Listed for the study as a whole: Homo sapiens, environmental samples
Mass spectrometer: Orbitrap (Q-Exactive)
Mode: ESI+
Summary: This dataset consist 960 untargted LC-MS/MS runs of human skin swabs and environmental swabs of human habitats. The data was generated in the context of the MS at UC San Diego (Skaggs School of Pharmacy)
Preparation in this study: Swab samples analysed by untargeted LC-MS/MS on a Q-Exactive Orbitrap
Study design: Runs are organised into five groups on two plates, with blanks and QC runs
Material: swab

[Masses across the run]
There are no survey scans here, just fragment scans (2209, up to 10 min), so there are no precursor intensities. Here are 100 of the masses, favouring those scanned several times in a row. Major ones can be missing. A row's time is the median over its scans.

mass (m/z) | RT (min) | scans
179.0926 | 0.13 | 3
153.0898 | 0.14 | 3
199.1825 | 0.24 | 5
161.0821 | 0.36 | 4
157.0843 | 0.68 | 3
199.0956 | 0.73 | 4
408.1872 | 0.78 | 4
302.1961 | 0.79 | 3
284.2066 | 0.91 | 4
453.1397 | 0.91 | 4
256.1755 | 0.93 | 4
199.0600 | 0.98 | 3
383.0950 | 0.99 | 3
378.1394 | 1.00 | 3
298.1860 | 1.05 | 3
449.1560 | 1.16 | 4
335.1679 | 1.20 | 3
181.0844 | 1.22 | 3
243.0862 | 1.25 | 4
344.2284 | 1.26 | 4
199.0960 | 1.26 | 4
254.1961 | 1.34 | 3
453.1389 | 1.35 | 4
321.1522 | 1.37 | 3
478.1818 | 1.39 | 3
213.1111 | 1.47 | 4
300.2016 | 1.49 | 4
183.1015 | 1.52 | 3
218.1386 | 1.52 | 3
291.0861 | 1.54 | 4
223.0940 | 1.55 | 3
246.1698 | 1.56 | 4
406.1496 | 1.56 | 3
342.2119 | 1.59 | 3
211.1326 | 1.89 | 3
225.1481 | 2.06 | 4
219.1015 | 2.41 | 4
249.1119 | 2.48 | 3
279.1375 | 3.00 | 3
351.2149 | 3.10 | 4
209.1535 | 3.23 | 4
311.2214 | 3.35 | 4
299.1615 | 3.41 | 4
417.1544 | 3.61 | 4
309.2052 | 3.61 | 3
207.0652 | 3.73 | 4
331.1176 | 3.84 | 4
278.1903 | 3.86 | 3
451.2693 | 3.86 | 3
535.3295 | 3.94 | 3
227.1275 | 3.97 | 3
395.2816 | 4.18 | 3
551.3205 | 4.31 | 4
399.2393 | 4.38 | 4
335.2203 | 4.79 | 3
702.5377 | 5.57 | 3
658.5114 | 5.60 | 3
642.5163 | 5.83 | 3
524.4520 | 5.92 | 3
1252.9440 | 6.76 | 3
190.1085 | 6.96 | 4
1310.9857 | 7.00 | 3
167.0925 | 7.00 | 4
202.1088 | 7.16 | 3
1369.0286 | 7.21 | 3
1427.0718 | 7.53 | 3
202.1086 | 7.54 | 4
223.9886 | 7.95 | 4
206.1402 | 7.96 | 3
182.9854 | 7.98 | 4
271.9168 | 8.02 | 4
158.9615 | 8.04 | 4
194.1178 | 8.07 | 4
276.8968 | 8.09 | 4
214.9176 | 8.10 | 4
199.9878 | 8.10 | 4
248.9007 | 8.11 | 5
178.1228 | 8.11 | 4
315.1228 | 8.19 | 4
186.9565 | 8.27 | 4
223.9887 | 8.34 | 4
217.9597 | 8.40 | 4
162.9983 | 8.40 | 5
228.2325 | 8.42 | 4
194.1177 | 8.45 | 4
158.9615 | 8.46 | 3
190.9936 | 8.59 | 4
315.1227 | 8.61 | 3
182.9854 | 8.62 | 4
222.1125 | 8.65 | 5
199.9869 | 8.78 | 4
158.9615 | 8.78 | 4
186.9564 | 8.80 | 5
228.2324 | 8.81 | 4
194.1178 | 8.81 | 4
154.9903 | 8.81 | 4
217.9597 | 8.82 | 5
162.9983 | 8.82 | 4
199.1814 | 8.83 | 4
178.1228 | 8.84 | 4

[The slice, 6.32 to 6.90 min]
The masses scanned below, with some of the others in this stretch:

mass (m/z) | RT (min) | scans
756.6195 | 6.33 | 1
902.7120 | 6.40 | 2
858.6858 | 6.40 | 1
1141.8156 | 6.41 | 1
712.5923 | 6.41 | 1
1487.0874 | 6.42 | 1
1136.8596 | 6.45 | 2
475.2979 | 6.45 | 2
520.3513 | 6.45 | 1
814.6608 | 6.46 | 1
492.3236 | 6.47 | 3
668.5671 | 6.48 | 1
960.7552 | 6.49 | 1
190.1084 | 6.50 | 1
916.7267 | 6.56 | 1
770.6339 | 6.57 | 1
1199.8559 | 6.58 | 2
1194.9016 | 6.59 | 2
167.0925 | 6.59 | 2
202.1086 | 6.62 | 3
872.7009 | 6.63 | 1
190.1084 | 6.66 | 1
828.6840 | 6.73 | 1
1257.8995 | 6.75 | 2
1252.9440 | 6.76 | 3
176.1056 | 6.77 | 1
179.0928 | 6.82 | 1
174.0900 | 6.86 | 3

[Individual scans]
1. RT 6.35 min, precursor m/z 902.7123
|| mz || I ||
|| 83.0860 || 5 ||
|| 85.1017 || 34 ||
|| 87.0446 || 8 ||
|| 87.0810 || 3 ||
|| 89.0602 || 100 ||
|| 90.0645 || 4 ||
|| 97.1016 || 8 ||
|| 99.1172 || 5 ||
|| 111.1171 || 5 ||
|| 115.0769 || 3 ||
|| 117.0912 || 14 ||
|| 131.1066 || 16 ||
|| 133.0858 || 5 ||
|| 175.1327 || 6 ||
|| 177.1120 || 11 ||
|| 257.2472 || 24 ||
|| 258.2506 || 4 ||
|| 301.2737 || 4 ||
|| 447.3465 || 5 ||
Small ions: 133.0858 C6H13O3+, 131.1066 C7H15O2+, 117.0912 C6H13O2+, 111.1171 C8H15+, 97.1016 C7H13+, 89.0602 C4H9O2+, 87.0446 C4H7O2+, 85.1017 C6H13+, 83.0860 C6H11+. Often a marker: 89.0602 (polyethylene glycol unit); isomers are possible.

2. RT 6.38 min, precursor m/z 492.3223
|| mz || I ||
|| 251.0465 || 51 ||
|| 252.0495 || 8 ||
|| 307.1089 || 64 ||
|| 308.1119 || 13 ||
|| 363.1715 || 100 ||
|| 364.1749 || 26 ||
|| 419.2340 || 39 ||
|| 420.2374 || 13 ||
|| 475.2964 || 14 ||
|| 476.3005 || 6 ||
Tentatively bis(2,4-ditert-butylphenyl) hydrogen phosphate, CC(C)(C)c1ccc(OP(=O)(O)Oc2ccc(C(C)(C)C)cc2C(C)(C)C)c(C(C)(C)C)c1 (C28H43O4P, [M+NH4]+).
Peak assignments: m/z 251.0465 C12H12O4P+ | m/z 307.1089 C16H20O4P+ | m/z 363.1715 C20H28O4P+ | m/z 419.2340 C24H36O4P+ | m/z 475.2964 C28H44O4P+
Candidates for C28H43O4P [M+NH4]+, with the chance of each: 0.64 bis(2,4-ditert-butylphenyl) hydrogen phosphate, CC(C)(C)c1ccc(OP(=O)(O)Oc2ccc(C(C)(C)C)cc2C(C)(C)C)c(C(C)(C)C)c1 | 0.04 bis(2,6-ditert-butylphenyl) hydrogen phosphate, CC(C)(C)c1cccc(C(C)(C)C)c1OP(=O)(O)Oc1c(C(C)(C)C)cccc1C(C)(C)C | 0.03 bis(3,5-ditert-butylphenyl) hydrogen phosphate, CC(C)(C)c1cc(OP(=O)(O)Oc2cc(C(C)(C)C)cc(C(C)(C)C)c2)cc(C(C)(C)C)c1 | 0.29 none of these

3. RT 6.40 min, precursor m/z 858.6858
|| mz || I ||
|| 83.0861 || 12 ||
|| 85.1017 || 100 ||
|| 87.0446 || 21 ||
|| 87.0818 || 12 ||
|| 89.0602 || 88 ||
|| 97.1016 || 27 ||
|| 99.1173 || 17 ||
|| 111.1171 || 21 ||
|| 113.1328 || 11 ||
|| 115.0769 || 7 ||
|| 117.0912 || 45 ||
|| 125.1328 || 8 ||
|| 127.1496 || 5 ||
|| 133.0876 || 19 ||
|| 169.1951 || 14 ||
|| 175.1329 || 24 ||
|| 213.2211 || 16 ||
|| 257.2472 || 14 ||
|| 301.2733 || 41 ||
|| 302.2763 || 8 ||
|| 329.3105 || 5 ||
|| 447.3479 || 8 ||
Likely formula C45H92O13 ([M+NH4]+, ion C45H96NO13+). Likely class: Organooxygen compounds.
Peak assignments: m/z 83.0861 C6H11+ | m/z 85.1017 C6H13+ | m/z 87.0446 C4H7O2+ | m/z 97.1016 C7H13+ | m/z 99.1173 C7H15+ | m/z 111.1171 C8H15+ | m/z 113.1328 C8H17+ | m/z 117.0912 C6H13O2+ | m/z 125.1328 C9H17+ | m/z 169.1951 C12H25+ | m/z 175.1329 C9H19O3+ | m/z 213.2211 C14H29O+ | m/z 257.2472 C16H33O2+ | m/z 301.2733 C18H37O3+ | m/z 447.3479 C28H47O4+

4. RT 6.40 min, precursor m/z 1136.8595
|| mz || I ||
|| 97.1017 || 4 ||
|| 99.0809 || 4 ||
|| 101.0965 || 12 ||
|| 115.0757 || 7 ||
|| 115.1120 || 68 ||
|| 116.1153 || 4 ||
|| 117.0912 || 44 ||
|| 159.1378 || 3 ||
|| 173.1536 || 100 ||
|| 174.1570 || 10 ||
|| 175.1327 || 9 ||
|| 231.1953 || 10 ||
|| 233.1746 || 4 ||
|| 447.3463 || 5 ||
Small ions: 173.1536 C10H21O2+, 117.0912 C6H13O2+, 115.1120 C7H15O+, 115.0757 C6H11O2+, 101.0965 C6H13O+.

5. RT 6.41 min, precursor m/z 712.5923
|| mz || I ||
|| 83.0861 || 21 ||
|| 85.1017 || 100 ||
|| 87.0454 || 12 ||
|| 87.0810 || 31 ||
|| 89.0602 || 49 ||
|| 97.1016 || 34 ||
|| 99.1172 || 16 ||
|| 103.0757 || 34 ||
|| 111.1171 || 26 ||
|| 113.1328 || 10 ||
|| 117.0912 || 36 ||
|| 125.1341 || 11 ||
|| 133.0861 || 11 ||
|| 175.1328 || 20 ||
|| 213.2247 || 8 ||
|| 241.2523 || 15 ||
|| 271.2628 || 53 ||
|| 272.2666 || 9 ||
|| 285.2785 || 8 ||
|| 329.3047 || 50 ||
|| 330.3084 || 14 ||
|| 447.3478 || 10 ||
Likely formula C38H78O10 ([M+NH4]+, ion C38H82NO10+).
Peak assignments: m/z 83.0861 C6H11+ | m/z 85.1017 C6H13+ | m/z 87.0810 C5H11O+ | m/z 97.1016 C7H13+ | m/z 99.1172 C7H15+ | m/z 103.0757 C5H11O2+ | m/z 111.1171 C8H15+ | m/z 113.1328 C8H17+ | m/z 117.0912 C6H13O2+ | m/z 175.1328 C9H19O3+ | m/z 241.2523 C16H33O+ | m/z 271.2628 C17H35O2+ | m/z 285.2785 C18H37O2+ | m/z 329.3047 C20H41O3+
Candidates for C38H78O10 [M+NH4]+, with the chance of each: 0.08 CCCCCCCCCCCCCCOCCOCCOCCOC(C)COC(C)COC(C)COC(C)COC(C)COC(C)CO (in silico) | 0.06 CCCCCCCCCCCCCCOCC(C)OCC(C)OCC(C)OCC(C)OCC(C)OCC(C)OCCOCCOCCO | 0.86 none of these

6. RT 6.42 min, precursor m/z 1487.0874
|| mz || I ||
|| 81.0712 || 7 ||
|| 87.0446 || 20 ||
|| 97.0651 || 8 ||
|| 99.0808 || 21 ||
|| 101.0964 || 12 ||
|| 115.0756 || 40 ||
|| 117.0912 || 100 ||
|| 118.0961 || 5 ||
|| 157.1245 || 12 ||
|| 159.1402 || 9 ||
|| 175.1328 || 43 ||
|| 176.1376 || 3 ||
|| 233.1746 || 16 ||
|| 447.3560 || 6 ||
Likely formula C75H152O26 ([M+NH4]+, ion C75H156NO26+).
Peak assignments: m/z 87.0446 C4H7O2+ | m/z 97.0651 C6H9O+ | m/z 99.0808 C6H11O+ | m/z 101.0964 C6H13O+ | m/z 115.0756 C6H11O2+ | m/z 117.0912 C6H13O2+ | m/z 175.1328 C9H19O3+ | m/z 233.1746 C12H25O4+
Candidates for C75H152O26 [M+NH4]+, with the chance of each: 0.49 CC(O)COC(C)COC(C)COC(C)COC(C)COC(C)COC(C)COC(C)COC(C)COC(C)COC(C)COC(C)COC(C)COC(C)COC(C)COC(C)COC(C)COC(C)COC(C)COC(C)COC(C)COC(C)COC(C)COC(C)COC(C)CO | 0.51 none of these

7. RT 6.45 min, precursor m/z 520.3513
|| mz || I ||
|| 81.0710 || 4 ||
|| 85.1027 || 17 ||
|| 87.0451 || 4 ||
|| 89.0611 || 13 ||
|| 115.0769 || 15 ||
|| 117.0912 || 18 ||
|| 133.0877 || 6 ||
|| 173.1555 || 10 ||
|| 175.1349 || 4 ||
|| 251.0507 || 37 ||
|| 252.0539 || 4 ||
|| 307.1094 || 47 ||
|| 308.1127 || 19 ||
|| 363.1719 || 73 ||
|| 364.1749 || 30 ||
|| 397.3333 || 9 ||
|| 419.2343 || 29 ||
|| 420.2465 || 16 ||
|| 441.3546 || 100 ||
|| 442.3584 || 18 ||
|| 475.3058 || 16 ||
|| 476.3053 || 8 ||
Best ion formula, uncertain: C30H51NO4P+.

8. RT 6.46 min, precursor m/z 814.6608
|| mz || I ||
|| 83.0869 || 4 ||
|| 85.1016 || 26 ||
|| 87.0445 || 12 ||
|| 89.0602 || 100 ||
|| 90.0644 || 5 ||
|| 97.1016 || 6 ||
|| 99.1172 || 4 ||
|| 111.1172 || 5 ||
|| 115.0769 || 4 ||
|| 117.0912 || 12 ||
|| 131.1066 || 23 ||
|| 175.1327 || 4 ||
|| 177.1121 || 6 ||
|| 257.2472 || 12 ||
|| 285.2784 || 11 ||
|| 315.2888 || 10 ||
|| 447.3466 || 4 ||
Tentatively CCCCCCCCCCCCCCCCCCOCCOCCOCCCCCOCCOCCOCCOCCOCCOCCOCCOCCO or a related isomer (C43H88O12, [M+NH4]+).
Peak assignments: m/z 85.1016 C6H13+ | m/z 87.0445 C4H7O2+ | m/z 97.1016 C7H13+ | m/z 99.1172 C7H15+ | m/z 111.1172 C8H15+ | m/z 117.0912 C6H13O2+ | m/z 131.1066 C7H15O2+ | m/z 175.1327 C9H19O3+ | m/z 257.2472 C16H33O2+ | m/z 285.2784 C18H37O2+ | m/z 315.2888 C19H39O3+ | m/z 447.3466 C28H47O4+

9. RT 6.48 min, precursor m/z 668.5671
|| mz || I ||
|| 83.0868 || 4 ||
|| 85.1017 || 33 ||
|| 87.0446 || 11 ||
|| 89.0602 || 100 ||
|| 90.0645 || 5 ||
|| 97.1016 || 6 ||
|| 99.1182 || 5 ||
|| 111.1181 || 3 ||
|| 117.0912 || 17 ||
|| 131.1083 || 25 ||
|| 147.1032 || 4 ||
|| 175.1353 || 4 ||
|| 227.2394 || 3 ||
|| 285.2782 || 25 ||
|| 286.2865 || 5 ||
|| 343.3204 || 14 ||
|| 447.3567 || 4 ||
Best ion formula, uncertain: C36H78NO9+.
Peak assignments: m/z 85.1017 C6H13+ | m/z 87.0446 C4H7O2+ | m/z 97.1016 C7H13+ | m/z 117.0912 C6H13O2+ | m/z 285.2782 C18H37O2+ | m/z 343.3204 C21H43O3+

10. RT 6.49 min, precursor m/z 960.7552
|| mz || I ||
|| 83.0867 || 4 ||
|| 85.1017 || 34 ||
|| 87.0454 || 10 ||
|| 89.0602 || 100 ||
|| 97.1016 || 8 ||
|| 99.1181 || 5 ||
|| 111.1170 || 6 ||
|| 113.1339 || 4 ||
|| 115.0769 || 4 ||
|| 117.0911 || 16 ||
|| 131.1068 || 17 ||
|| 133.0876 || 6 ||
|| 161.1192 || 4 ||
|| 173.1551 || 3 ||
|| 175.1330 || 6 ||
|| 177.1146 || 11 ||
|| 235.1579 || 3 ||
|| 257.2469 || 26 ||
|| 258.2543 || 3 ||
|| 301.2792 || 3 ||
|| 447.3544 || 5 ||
Likely formula C50H102O15 ([M+NH4]+, ion C50H106NO15+). Likely class: Organooxygen compounds.
Peak assignments: m/z 85.1017 C6H13+ | m/z 89.0602 C4H9O2+ | m/z 97.1016 C7H13+ | m/z 111.1170 C8H15+ | m/z 117.0911 C6H13O2+ | m/z 131.1068 C7H15O2+ | m/z 175.1330 C9H19O3+ | m/z 177.1146 C11H15NO+• | m/z 257.2469 C16H33O2+
Candidates for C50H102O15 [M+NH4]+, with the chance of each: 0.09 CCCCCCCCCCCCOCCOCCOCCOCCOCCOCCOCCOCCOCCOCCOCCOCCOCCOCCOCCCCCCCCCC (in silico) | 0.03 CCCCCCCCCCCOCCOCCOCCOCCOCCOCCOCCOCCOCCOCCOCCOCCOCCOCCOCCCCCCCCCCC | 0.88 none of these

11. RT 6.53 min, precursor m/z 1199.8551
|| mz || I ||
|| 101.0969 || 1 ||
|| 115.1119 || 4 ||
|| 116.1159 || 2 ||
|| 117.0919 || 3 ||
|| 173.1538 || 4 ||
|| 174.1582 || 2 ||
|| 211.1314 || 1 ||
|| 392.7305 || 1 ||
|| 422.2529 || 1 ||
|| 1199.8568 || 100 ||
Small ions: 173.1538 C10H21O2+, 115.1119 C7H15O+.

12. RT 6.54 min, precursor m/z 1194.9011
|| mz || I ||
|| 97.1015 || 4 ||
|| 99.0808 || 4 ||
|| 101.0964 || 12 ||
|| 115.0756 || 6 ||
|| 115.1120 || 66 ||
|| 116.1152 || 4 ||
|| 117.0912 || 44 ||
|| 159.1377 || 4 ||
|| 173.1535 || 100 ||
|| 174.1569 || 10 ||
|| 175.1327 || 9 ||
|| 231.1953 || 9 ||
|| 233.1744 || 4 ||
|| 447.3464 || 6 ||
Small ions: 173.1535 C10H21O2+, 117.0912 C6H13O2+, 115.1120 C7H15O+, 115.0756 C6H11O2+, 101.0964 C6H13O+.

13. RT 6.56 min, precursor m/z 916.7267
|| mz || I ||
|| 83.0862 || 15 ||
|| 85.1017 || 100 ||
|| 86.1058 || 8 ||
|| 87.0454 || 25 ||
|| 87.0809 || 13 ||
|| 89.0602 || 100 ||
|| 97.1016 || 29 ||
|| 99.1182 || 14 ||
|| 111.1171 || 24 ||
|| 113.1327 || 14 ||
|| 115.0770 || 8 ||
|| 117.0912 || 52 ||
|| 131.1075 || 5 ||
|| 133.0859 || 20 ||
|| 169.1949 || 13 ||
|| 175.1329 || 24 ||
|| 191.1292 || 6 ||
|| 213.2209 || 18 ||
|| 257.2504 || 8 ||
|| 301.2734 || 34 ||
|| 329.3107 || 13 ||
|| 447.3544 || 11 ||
Small ions: 169.1949 C12H25+, 133.0859 C6H13O3+, 117.0912 C6H13O2+, 113.1327 C8H17+, 111.1171 C8H15+, 97.1016 C7H13+, 89.0602 C4H9O2+, 87.0809 C5H11O+, 85.1017 C6H13+, 83.0862 C6H11+. Often a marker: 133.0859 (polyethylene glycol unit), 89.0602 (polyethylene glycol unit); isomers are possible.

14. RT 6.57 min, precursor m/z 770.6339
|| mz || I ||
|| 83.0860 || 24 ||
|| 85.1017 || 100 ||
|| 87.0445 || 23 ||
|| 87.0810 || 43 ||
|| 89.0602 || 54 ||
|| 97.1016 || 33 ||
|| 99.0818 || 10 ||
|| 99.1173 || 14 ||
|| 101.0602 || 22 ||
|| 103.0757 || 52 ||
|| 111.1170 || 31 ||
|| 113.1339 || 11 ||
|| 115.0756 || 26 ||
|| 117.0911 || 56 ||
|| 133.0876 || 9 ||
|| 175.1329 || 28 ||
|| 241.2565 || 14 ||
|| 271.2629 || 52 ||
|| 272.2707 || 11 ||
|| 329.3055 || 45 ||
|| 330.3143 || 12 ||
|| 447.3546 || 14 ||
Best ion formula, uncertain: C41H88NO11+.
Peak assignments: m/z 83.0860 C6H11+ | m/z 85.1017 C6H13+ | m/z 87.0445 C4H7O2+ | m/z 87.0810 C5H11O+ | m/z 97.1016 C7H13+ | m/z 99.1173 C7H15+ | m/z 101.0602 C5H9O2+ | m/z 103.0757 C5H11O2+ | m/z 111.1170 C8H15+ | m/z 115.0756 C6H11O2+ | m/z 117.0911 C6H13O2+ | m/z 175.1329 C9H19O3+ | m/z 271.2629 C17H35O2+ | m/z 329.3055 C20H41O3+ | m/z 330.3143 C23H40N+

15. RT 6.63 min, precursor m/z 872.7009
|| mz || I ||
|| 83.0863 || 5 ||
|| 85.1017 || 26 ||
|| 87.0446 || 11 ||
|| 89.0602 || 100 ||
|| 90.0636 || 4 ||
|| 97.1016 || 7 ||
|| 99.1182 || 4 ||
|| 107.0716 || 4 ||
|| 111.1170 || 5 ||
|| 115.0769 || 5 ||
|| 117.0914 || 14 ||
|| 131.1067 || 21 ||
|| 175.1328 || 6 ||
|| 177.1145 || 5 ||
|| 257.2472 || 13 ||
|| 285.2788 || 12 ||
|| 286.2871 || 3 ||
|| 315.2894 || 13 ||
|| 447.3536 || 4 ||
Likely formula C46H94O13 ([M+NH4]+, ion C46H98NO13+). Likely class: Organooxygen compounds.
Peak assignments: m/z 83.0863 C6H11+ | m/z 85.1017 C6H13+ | m/z 87.0446 C4H7O2+ | m/z 97.1016 C7H13+ | m/z 111.1170 C8H15+ | m/z 117.0914 C6H13O2+ | m/z 131.1067 C7H15O2+ | m/z 175.1328 C9H19O3+ | m/z 257.2472 C16H33O2+ | m/z 285.2788 C18H37O2+ | m/z 315.2894 C19H39O3+
Candidates for C46H94O13 [M+NH4]+, with the chance of each: 0.08 CCCCCCCCCCCCCCCCOCCOCCOCCOCCOCCOCCOCCOCCOCCOCCOCCOCCOCCCCCC | 0.04 CCCCCCCCCCCCCCCCOCC(C)OCC(C)OCC(C)OCC(C)OCC(C)OCC(C)OCCOCCOCCOCCOCCOCCO (in silico) | 0.88 none of these

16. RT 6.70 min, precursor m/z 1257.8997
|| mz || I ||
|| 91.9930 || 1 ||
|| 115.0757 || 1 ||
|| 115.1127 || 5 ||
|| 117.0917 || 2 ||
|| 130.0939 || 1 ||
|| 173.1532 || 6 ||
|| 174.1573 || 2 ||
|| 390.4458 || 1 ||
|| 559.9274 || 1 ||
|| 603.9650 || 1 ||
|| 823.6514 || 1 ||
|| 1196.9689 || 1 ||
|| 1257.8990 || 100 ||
Small ions: 117.0917 C6H13O2+, 115.0757 C6H11O2+.

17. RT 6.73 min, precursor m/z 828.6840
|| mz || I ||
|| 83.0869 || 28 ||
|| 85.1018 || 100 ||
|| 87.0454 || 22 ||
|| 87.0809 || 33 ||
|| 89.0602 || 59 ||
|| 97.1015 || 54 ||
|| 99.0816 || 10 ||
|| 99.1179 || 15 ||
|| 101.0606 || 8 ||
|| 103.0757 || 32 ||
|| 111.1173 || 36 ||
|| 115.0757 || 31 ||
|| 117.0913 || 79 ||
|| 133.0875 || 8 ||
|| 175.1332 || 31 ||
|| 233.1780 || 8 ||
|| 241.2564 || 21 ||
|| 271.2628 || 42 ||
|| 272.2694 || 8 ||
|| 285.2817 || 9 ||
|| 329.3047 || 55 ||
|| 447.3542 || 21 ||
Small ions: 117.0913 C6H13O2+, 115.0757 C6H11O2+, 111.1173 C8H15+, 103.0757 C5H11O2+, 97.1015 C7H13+, 89.0602 C4H9O2+, 87.0809 C5H11O+, 85.1018 C6H13+. Often a marker: 89.0602 (polyethylene glycol unit); isomers are possible.

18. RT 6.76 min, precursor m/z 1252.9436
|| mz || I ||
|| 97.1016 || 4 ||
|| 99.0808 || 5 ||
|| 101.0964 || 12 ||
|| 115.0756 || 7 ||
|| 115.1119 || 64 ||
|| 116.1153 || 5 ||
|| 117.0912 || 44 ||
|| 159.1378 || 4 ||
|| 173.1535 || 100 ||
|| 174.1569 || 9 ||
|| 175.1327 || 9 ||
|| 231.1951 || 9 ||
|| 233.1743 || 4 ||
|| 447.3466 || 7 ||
Small ions: 173.1535 C10H21O2+, 117.0912 C6H13O2+, 115.1119 C7H15O+, 115.0756 C6H11O2+, 101.0964 C6H13O+.

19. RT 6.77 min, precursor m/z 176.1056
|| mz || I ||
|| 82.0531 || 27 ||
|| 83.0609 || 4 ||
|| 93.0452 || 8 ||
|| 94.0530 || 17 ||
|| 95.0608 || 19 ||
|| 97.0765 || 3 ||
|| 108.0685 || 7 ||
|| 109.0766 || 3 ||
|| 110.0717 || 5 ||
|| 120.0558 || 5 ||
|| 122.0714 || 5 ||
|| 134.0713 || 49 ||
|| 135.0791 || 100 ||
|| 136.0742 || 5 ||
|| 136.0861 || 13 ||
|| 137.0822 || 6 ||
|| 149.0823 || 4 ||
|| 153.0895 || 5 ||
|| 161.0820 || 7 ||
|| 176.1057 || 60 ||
Small ions: 161.0820 C8H9N4+, 137.0822 C6H9N4+, 134.0713 C7H8N3+, 120.0558 C6H6N3+.

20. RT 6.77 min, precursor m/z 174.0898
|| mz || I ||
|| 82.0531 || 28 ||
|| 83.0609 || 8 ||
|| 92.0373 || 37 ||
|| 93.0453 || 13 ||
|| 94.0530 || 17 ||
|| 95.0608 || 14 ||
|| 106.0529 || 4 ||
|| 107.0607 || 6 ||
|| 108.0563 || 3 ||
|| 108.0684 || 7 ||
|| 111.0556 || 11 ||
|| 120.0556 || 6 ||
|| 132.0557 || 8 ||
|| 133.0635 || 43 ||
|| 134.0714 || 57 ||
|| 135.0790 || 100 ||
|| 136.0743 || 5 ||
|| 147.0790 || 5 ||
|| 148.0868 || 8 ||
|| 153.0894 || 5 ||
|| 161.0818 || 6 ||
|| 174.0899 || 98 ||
Small ions: 134.0714 C7H8N3+, 132.0557 C7H6N3+, 120.0556 C6H6N3+, 107.0607 C6H7N2+, 95.0608 C5H7N2+.

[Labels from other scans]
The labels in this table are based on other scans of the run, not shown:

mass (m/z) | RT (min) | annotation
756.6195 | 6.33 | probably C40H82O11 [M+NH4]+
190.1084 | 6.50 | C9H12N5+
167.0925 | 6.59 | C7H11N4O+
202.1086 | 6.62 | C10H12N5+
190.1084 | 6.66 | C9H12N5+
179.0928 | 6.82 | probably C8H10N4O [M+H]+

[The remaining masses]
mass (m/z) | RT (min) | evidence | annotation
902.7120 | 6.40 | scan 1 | no label
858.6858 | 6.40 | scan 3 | probably C45H92O13 [M+NH4]+
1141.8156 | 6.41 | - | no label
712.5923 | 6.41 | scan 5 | probably C38H78O10 [M+NH4]+
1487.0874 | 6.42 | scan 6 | probably C75H152O26 [M+NH4]+
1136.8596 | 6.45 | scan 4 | no label
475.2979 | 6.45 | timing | probably [M+H]+ of the molecule that gives 492.3236 (C28H43O4P), usually a lab contaminant
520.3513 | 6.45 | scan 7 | tentatively C30H51NO4P+
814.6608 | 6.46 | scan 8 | tentatively CCCCCCCCCCCCCCCCCCOCCOCCOCCCCCOCCOCCOCCOCCOCCOCCOCCOCCO or an isomer, C43H88O12 [M+NH4]+, usually a lab contaminant
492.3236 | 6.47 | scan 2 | tentatively bis(2,4-ditert-butylphenyl) hydrogen phosphate, C28H43O4P [M+NH4]+, usually a lab contaminant
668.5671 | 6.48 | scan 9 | tentatively C36H78NO9+
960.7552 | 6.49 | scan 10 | probably C50H102O15 [M+NH4]+
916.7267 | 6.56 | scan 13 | no label
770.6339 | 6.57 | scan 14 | tentatively C41H88NO11+
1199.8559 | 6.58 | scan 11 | no label
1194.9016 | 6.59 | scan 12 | no label
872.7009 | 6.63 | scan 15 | probably C46H94O13 [M+NH4]+
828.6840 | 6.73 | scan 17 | no label
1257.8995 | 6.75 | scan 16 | no label
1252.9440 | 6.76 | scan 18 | no label
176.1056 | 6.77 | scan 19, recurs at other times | no label (perhaps background, or a peak's tail)
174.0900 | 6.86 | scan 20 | no label

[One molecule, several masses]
- At 6.47 min, 2 masses probably come from one molecule, tentatively bis(2,4-ditert-butylphenyl) hydrogen phosphate (C28H43O4P), usually a lab contaminant: 492.3236 [M+NH4]+ and 475.2979 [M+H]+.